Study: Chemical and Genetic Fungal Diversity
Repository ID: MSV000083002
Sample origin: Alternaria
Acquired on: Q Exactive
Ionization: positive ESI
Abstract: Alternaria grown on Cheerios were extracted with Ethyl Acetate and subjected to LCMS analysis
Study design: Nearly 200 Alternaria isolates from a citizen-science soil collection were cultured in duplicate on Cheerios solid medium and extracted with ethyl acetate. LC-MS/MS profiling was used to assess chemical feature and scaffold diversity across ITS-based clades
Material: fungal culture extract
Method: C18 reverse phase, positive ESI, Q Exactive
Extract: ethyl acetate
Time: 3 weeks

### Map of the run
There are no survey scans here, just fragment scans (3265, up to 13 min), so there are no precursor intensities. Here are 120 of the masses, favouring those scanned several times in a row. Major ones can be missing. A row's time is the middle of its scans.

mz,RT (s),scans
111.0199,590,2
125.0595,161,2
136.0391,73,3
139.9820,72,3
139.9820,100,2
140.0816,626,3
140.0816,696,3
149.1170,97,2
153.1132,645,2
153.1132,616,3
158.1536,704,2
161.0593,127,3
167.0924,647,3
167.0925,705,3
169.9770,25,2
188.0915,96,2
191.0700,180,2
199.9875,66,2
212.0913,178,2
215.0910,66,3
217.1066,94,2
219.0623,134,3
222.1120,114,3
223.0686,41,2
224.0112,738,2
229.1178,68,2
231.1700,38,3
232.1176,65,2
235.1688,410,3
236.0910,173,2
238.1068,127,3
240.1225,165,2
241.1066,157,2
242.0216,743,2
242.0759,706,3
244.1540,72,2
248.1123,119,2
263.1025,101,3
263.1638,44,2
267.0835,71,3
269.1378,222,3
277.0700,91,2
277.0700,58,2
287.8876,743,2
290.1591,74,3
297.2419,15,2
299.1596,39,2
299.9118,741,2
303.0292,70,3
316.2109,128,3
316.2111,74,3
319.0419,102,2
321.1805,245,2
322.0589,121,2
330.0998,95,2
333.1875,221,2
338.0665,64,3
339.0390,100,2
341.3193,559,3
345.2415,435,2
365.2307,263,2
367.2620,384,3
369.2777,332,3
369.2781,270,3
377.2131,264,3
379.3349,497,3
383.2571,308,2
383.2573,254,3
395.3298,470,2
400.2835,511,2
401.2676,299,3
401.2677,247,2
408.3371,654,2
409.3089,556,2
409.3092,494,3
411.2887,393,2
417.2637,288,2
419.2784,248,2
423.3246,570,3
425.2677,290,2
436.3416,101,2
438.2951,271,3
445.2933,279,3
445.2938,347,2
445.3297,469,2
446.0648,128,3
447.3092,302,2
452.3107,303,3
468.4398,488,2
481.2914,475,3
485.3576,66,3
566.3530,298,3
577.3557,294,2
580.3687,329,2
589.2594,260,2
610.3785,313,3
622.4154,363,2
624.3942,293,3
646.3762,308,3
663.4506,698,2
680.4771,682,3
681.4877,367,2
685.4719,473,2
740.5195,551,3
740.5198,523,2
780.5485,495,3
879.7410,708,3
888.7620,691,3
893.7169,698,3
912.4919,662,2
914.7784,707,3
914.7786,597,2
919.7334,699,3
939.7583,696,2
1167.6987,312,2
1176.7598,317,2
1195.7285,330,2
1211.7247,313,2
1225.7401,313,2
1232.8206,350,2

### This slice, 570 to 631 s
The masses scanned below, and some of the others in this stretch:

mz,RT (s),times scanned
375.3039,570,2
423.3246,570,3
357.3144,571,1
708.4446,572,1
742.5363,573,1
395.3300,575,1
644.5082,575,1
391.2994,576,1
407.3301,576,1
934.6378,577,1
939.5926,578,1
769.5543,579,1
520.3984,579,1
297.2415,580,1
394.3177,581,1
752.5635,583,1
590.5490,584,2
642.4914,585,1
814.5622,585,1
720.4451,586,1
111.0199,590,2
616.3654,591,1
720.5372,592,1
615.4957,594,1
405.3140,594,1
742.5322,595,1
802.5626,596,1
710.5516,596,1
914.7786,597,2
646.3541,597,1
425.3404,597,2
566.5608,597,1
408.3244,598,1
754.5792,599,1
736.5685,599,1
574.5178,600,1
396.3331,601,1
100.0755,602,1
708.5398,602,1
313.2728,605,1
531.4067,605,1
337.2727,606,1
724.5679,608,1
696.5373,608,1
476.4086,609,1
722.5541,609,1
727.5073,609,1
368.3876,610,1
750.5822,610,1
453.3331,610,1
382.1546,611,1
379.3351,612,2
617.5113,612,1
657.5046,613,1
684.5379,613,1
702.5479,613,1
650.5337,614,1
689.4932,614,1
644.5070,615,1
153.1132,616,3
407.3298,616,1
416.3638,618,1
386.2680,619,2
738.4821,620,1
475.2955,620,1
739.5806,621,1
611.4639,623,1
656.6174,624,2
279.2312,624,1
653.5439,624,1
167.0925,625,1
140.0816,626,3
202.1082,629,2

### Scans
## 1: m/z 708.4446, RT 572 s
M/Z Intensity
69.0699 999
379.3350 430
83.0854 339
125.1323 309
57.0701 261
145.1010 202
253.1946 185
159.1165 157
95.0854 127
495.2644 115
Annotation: Formula candidates: C35H67NO11P+ 0.38; C42H62NO8+ 0.31. By mass alone: 159.1165 C12H15+, 145.1010 C11H13+, 125.1323 C9H17+, 95.0854 C7H11+, 83.0854 C6H11+, 69.0699 C5H9+, 57.0701 C4H9+.

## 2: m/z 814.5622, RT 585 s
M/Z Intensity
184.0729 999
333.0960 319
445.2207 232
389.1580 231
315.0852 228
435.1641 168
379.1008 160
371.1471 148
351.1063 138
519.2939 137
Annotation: No confident match or formula.

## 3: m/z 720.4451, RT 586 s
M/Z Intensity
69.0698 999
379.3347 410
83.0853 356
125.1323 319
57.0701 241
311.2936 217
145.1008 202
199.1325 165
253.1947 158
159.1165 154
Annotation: Formula candidates: C43H62NO8+ 0.44; C36H67NO11P+ 0.14. By mass alone: 159.1165 C12H15+, 145.1008 C11H13+, 125.1323 C9H17+, 83.0853 C6H11+, 69.0698 C5H9+, 57.0701 C4H9+.

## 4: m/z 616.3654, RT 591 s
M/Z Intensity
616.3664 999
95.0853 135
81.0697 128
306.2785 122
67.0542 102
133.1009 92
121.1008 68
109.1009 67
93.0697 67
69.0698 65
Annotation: Ion C30H51N5NaO7+, likely [M+Na]+ of C30H51N5O7; structure open. Confidence 0.89. Likely class: Peptidomimetics. This ion alone may not settle the call.
Peak formulas, by exact mass:
- 616.3664 = C30H51N5NaO7+ (precursor)
- 306.2785 = C20H36NO+
- 133.1009 = C10H13+
- 121.1008 = C9H13+
- 109.1009 = C8H13+
- 95.0853 = C7H11+
- 93.0697 = C7H9+
- 81.0697 = C6H9+
- 69.0698 = C5H9+
- 67.0542 = C5H7+

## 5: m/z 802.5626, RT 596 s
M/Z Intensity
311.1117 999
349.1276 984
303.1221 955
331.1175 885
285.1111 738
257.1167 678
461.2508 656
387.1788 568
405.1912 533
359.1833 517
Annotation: No confident match or formula.

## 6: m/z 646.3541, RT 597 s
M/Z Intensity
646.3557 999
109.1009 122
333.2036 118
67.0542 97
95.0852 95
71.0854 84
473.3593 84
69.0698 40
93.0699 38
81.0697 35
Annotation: By mass alone: 109.1009 C8H13+, 95.0852 C7H11+, 93.0699 C7H9+, 81.0697 C6H9+, 71.0854 C5H11+, 69.0698 C5H9+, 67.0542 C5H7+.

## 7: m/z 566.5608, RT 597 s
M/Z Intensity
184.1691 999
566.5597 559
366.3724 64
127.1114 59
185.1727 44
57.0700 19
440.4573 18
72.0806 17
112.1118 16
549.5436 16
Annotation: Ion C35H72N3O2+, likely [M+H]+ of C35H71N3O2; structure open. Confidence 0.88. Likely class: Fatty Acyls.
Peak formulas, by exact mass:
- 566.5597 = C35H72N3O2+ (precursor)
- 366.3724 = C24H48NO+
- 184.1691 = C11H22NO+
- 127.1114 = C8H15O+
Ranked candidates for C35H71N3O2 [M+H]+:
- CCCCCCCCCCCCCCCCCCCC(=O)NCCCCNCCCNC(=O)CCCCCCC (in silico) (14%)
- none of these (86%)

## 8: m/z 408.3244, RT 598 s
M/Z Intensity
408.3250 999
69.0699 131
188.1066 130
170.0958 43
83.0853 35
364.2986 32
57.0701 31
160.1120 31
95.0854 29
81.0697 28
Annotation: Tentative composition C28H42NO+. This scan alone may not settle the call. Confidence 0.69.
Peak formulas, by exact mass:
- 408.3250 = C28H42NO+ (precursor)
- 364.2986 = C26H38N+ (C2H4O lost)
- 188.1066 = C12H14NO+
- 170.0958 = C12H12N+
- 160.1120 = C11H14N+
- 95.0854 = C7H11+
- 83.0853 = C6H11+
- 81.0697 = C6H9+
- 69.0699 = C5H9+
- 57.0701 = C4H9+

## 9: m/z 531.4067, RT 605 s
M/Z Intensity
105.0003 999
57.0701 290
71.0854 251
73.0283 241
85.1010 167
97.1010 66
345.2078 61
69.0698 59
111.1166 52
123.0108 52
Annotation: Likely CCCCCCCCCCCCOC(=O)CCSCCC(=O)OCCCCCCC(O)CCCCC or a close isomer (C30H58O5S, [M+H]+). Confidence 0.87. Likely class: Carboxylic acids and derivatives.
Peak formulas, by exact mass:
- 345.2078 = C18H33O4S+
- 123.0108 = C3H7O3S+
- 111.1166 = C8H15+
- 105.0003 = C3H5O2S+
- 97.1010 = C7H13+
- 85.1010 = C6H13+
- 73.0283 = C3H5O2+
- 71.0854 = C5H11+
- 69.0698 = C5H9+
- 57.0701 = C4H9+

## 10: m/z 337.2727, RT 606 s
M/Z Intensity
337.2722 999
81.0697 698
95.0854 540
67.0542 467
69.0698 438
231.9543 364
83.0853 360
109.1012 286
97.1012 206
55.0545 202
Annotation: Tentatively the lipid MG 18:2 (C21H38O4, [M+H-H2O]+). Confidence 0.69.
Peak formulas, by exact mass:
- 337.2722 = C21H37O3+ (precursor)
- 109.1012 = C8H13+
- 97.1012 = C7H13+
- 95.0854 = C7H11+
- 83.0853 = C6H11+
- 81.0697 = C6H9+
- 69.0698 = C5H9+
- 67.0542 = C5H7+
- 55.0545 = C4H7+

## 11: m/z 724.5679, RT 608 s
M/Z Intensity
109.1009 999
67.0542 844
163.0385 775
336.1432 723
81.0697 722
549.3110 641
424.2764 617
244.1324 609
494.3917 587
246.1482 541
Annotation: By mass alone: 109.1009 C8H13+, 81.0697 C6H9+, 67.0542 C5H7+.

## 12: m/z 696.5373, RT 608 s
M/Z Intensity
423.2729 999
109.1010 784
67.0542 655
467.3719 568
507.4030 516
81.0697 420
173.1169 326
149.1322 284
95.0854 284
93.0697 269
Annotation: Tentative composition C40H74NO8+.
Peak formulas, by exact mass:
- 507.4030 = C31H55O5+
- 467.3719 = C28H51O5+
- 423.2729 = C24H39O6+
- 173.1169 = C9H17O3+
- 149.1322 = C11H17+
- 109.1010 = C8H13+
- 95.0854 = C7H11+
- 93.0697 = C7H9+
- 81.0697 = C6H9+
- 67.0542 = C5H7+

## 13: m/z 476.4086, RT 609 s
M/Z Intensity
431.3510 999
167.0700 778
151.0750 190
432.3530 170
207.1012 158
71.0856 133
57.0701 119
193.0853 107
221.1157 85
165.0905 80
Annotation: Formula candidates: C30H54NO3+ 0.85. If right, neutral C30H53NO3, [M+H]+. If C30H54NO3+: fragments: 431.3510 C28H47O3+, 207.1012 C12H15O3+, 193.0853 C11H13O3+, 167.0700 C9H11O3+, 165.0905 C10H13O2+, 151.0750 C9H11O2+, 71.0856 C5H11+, 57.0701 C4H9+. Losses from the precursor: C2H7N to 431.3510.

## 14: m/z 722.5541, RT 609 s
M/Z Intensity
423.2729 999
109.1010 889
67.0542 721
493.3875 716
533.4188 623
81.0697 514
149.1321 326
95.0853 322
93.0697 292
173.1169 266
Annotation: Tentative composition C42H76NO8+.
Peak formulas, by exact mass:
- 533.4188 = C33H57O5+
- 493.3875 = C30H53O5+
- 423.2729 = C24H39O6+
- 173.1169 = C9H17O3+
- 149.1321 = C11H17+
- 109.1010 = C8H13+
- 95.0853 = C7H11+
- 93.0697 = C7H9+
- 81.0697 = C6H9+
- 67.0542 = C5H7+

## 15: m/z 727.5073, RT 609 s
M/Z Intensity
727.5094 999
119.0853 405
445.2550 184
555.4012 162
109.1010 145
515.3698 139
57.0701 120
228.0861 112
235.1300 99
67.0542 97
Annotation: Tentative composition C42H72NaO8+.
Peak formulas, by exact mass:
- 727.5094 = C42H72NaO8+ (precursor)
- 445.2550 = C24H38NaO6+
- 235.1300 = C12H20NaO3+
- 119.0853 = C9H11+
- 109.1010 = C8H13+
- 67.0542 = C5H7+
- 57.0701 = C4H9+

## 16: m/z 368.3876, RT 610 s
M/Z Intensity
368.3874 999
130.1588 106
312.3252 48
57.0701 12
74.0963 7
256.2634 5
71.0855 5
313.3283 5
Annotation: Tentatively N,N-dibutylhexadecanamide, CCCCCCCCCCCCCCCC(=O)N(CCCC)CCCC or a related isomer (C24H49NO, [M+H]+). Confidence 0.51. Likely class: Fatty Acyls.
Peak formulas, by exact mass:
- 368.3874 = C24H50NO+ (precursor)
- 312.3252 = C20H42NO+ (C4H8 lost)
- 256.2634 = C16H34NO+
- 130.1588 = C8H20N+
- 74.0963 = C4H12N+
- 71.0855 = C5H11+
- 57.0701 = C4H9+

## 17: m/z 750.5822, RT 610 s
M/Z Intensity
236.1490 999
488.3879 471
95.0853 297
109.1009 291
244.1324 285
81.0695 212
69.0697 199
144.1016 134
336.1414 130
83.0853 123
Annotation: By mass alone: 144.1016 C7H14NO2+, 109.1009 C8H13+, 95.0853 C7H11+, 83.0853 C6H11+, 81.0695 C6H9+, 69.0697 C5H9+.

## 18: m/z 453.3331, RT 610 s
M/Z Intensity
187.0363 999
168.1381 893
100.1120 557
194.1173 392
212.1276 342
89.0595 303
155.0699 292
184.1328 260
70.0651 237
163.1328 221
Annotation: By mass alone: 168.1381 C10H18NO+, 163.1328 C8H19O3+, 155.0699 C8H11O3+, 100.1120 C6H14N+, 89.0595 C4H9O2+, 70.0651 C4H8N+. Possible markers: 89.0595 (polyethylene glycol unit), 70.0651 (proline immonium).

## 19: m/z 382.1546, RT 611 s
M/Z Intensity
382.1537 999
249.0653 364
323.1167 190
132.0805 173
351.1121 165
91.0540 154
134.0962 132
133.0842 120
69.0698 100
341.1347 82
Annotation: Likely Benzomalvin-A, CN1C(=O)c2ccccc2-n2c(nc3ccccc3c2=O)C1Cc1ccccc1 or a close isomer (C24H19N3O2, [M+H]+). Confidence 0.85. Likely class: Pyrimidodiazepines.
Peak formulas, by exact mass:
- 382.1537 = C24H20N3O2+ (precursor)
- 351.1121 = C23H15N2O2+ (CH5N lost)
- 323.1167 = C22H15N2O+ (C2H5NO lost)
- 249.0653 = C15H9N2O2+
- 134.0962 = C9H12N+
- 132.0805 = C9H10N+
- 91.0540 = C7H7+
- 69.0698 = C5H9+
Ranked candidates for C24H19N3O2 [M+H]+:
- Benzomalvin-A, CN1C(=O)c2ccccc2-n2c(nc3ccccc3c2=O)C1Cc1ccccc1 (46%)
- none of these (54%)

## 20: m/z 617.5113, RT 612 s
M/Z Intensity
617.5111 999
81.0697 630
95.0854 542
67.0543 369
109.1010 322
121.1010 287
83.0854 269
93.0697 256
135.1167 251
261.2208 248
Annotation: Tentative composition C39H69O5+.
Peak formulas, by exact mass:
- 617.5111 = C39H69O5+ (precursor)
- 261.2208 = C18H29O+
- 135.1167 = C10H15+
- 121.1010 = C9H13+
- 109.1010 = C8H13+
- 95.0854 = C7H11+
- 93.0697 = C7H9+
- 83.0854 = C6H11+
- 81.0697 = C6H9+
- 67.0543 = C5H7+

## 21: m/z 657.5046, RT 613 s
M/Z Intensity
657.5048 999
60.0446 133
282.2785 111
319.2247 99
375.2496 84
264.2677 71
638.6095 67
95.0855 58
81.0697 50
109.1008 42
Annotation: Tentative composition C39H70NaO6+.

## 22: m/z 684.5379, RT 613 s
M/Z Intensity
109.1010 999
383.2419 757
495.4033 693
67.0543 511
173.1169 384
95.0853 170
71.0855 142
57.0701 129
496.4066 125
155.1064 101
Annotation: Tentative composition C39H74NO8+.
Peak formulas, by exact mass:
- 495.4033 = C30H55O5+
- 383.2419 = C21H35O6+
- 173.1169 = C9H17O3+
- 155.1064 = C9H15O2+
- 109.1010 = C8H13+
- 95.0853 = C7H11+
- 71.0855 = C5H11+
- 67.0543 = C5H7+
- 57.0701 = C4H9+

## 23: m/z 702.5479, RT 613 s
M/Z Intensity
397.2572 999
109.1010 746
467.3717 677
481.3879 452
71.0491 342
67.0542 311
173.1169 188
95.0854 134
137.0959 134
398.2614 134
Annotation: Ion C39H76NO9+, likely [M+NH4]+ of C39H72O9; structure open. Confidence 0.93.
Peak formulas, by exact mass:
- 481.3879 = C29H53O5+
- 467.3717 = C28H51O5+
- 173.1169 = C9H17O3+
- 137.0959 = C9H13O+
- 109.1010 = C8H13+
- 95.0854 = C7H11+
- 71.0491 = C4H7O+
- 67.0542 = C5H7+

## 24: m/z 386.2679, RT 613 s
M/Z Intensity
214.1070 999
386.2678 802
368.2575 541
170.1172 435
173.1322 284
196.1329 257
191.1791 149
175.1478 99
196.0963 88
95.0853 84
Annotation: Ion C24H36NO3+, likely [M+H]+ of C24H35NO3; structure open. Confidence 0.92.
Peak formulas, by exact mass:
- 386.2678 = C24H36NO3+ (precursor)
- 368.2575 = C24H34NO2+ (H2O lost)
- 196.1329 = C11H18NO2+
- 196.0963 = C10H14NO3+
- 191.1791 = C14H23+
- 175.1478 = C13H19+
- 173.1322 = C13H17+
- 170.1172 = C9H16NO2+
- 95.0853 = C7H11+

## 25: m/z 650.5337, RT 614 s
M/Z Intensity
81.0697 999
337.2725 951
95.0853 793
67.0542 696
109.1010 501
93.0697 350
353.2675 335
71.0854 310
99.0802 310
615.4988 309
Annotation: Tentative composition C39H72NO6+.
Peak formulas, by exact mass:
- 615.4988 = C39H67O5+ (H2O + NH3 lost)
- 353.2675 = C21H37O4+
- 337.2725 = C21H37O3+
- 109.1010 = C8H13+
- 99.0802 = C6H11O+
- 95.0853 = C7H11+
- 93.0697 = C7H9+
- 81.0697 = C6H9+
- 71.0854 = C5H11+
- 67.0542 = C5H7+

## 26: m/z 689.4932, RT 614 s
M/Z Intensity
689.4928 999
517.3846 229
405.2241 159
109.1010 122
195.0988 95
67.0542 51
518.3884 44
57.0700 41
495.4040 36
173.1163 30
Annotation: Tentative composition C39H70NaO8+.
Peak formulas, by exact mass:
- 689.4928 = C39H70NaO8+ (precursor)
- 517.3846 = C30H54NaO5+
- 495.4040 = C30H55O5+
- 405.2241 = C21H34NaO6+
- 195.0988 = C9H16NaO3+
- 173.1163 = C9H17O3+
- 109.1010 = C8H13+
- 67.0542 = C5H7+
- 57.0700 = C4H9+

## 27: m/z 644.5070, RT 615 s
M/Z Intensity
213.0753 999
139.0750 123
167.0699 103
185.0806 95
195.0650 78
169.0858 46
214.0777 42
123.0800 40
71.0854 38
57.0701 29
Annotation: Ion C36H70NO8+, likely [M+NH4]+ of C36H66O8; structure open. Confidence 0.77.
Peak formulas, by exact mass:
- 213.0753 = C10H13O5+
- 195.0650 = C10H11O4+
- 185.0806 = C9H13O4+
- 169.0858 = C9H13O3+
- 167.0699 = C9H11O3+
- 139.0750 = C8H11O2+
- 123.0800 = C8H11O+

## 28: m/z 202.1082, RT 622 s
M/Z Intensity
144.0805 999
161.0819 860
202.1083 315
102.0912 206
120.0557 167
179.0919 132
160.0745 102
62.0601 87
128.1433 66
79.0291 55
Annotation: Ion formula C10H12N5+; adduct and structure open.

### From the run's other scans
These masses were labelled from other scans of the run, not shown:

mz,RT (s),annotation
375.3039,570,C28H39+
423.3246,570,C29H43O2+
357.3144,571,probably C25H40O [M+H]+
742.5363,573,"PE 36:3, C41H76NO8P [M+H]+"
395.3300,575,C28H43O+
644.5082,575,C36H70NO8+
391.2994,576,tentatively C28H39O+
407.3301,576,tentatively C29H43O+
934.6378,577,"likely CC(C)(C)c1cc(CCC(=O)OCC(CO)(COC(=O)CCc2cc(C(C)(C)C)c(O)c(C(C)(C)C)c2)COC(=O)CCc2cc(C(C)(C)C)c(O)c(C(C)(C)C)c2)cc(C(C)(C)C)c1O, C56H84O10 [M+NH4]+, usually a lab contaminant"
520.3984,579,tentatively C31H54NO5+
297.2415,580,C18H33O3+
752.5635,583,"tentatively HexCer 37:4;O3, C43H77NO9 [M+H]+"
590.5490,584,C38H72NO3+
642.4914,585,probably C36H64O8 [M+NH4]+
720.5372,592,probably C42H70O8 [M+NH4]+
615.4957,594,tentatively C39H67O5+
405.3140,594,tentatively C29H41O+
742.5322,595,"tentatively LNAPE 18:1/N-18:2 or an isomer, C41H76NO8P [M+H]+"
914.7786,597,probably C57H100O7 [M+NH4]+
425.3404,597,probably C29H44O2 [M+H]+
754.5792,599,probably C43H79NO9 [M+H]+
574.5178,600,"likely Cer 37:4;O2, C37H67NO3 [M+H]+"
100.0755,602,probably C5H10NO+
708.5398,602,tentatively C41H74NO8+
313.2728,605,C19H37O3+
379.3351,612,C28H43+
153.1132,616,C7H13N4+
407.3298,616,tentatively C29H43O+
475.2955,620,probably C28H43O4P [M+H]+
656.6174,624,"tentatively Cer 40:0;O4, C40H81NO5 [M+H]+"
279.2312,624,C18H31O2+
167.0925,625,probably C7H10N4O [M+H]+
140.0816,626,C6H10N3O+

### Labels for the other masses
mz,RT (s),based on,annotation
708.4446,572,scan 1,not assigned
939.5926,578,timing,"probably [M+Na]+ of the molecule that gives 934.6378 (C56H84O10), usually a lab contaminant"
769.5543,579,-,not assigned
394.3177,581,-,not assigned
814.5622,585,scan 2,not assigned
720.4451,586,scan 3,not assigned
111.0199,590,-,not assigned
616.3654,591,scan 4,probably C30H51N5O7 [M+Na]+
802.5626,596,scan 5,not assigned
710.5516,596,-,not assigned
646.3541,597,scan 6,not assigned
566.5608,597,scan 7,probably C35H71N3O2 [M+H]+
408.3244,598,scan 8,tentatively C28H42NO+
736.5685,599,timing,probably [M+H-H2O]+ of the molecule that gives 754.5792 (C43H79NO9)
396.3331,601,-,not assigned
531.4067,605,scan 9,"likely CCCCCCCCCCCCOC(=O)CCSCCC(=O)OCCCCCCC(O)CCCCC or an isomer, C30H58O5S [M+H]+, usually a lab contaminant"
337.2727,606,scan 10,"tentatively MG 18:2, C21H38O4 [M+H-H2O]+"
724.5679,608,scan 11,not assigned
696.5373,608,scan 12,tentatively C40H74NO8+
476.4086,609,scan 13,not assigned
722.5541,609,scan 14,tentatively C42H76NO8+
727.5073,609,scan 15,tentatively C42H72NaO8+
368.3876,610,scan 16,"tentatively N,N-dibutylhexadecanamide or an isomer, C24H49NO [M+H]+, usually a lab contaminant"
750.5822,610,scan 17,not assigned
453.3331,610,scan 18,not assigned
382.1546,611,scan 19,"likely Benzomalvin-A or an isomer, C24H19N3O2 [M+H]+"
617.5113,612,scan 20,tentatively C39H69O5+
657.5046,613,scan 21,tentatively C39H70NaO6+
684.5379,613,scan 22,tentatively C39H74NO8+
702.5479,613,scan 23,probably C39H72O9 [M+NH4]+
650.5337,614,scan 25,tentatively C39H72NO6+
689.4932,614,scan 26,tentatively C39H70NaO8+
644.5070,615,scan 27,probably C36H66O8 [M+NH4]+
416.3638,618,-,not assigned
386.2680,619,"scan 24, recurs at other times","probably C24H35NO3 [M+H]+ (perhaps background, or a peak's tail)"
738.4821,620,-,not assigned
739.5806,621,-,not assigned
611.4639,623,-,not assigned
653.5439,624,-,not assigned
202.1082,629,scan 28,probably C10H12N5+

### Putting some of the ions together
- At 577 s, 2 masses probably come from one molecule, likely CC(C)(C)c1cc(CCC(=O)OCC(CO)(COC(=O)CCc2cc(C(C)(C)C)c(O)c(C(C)(C)C)c2)COC(=O)CCc2cc(C(C)(C)C)c(O)c(C(C)(C)C)c2)cc(C(C)(C)C)c1O (C56H84O10), usually a lab contaminant: 934.6378 [M+NH4]+ and 939.5926 [M+Na]+.
- At 599 s, 2 masses probably come from one molecule, C43H79NO9: 754.5792 [M+H]+ and 736.5685 [M+H-H2O]+.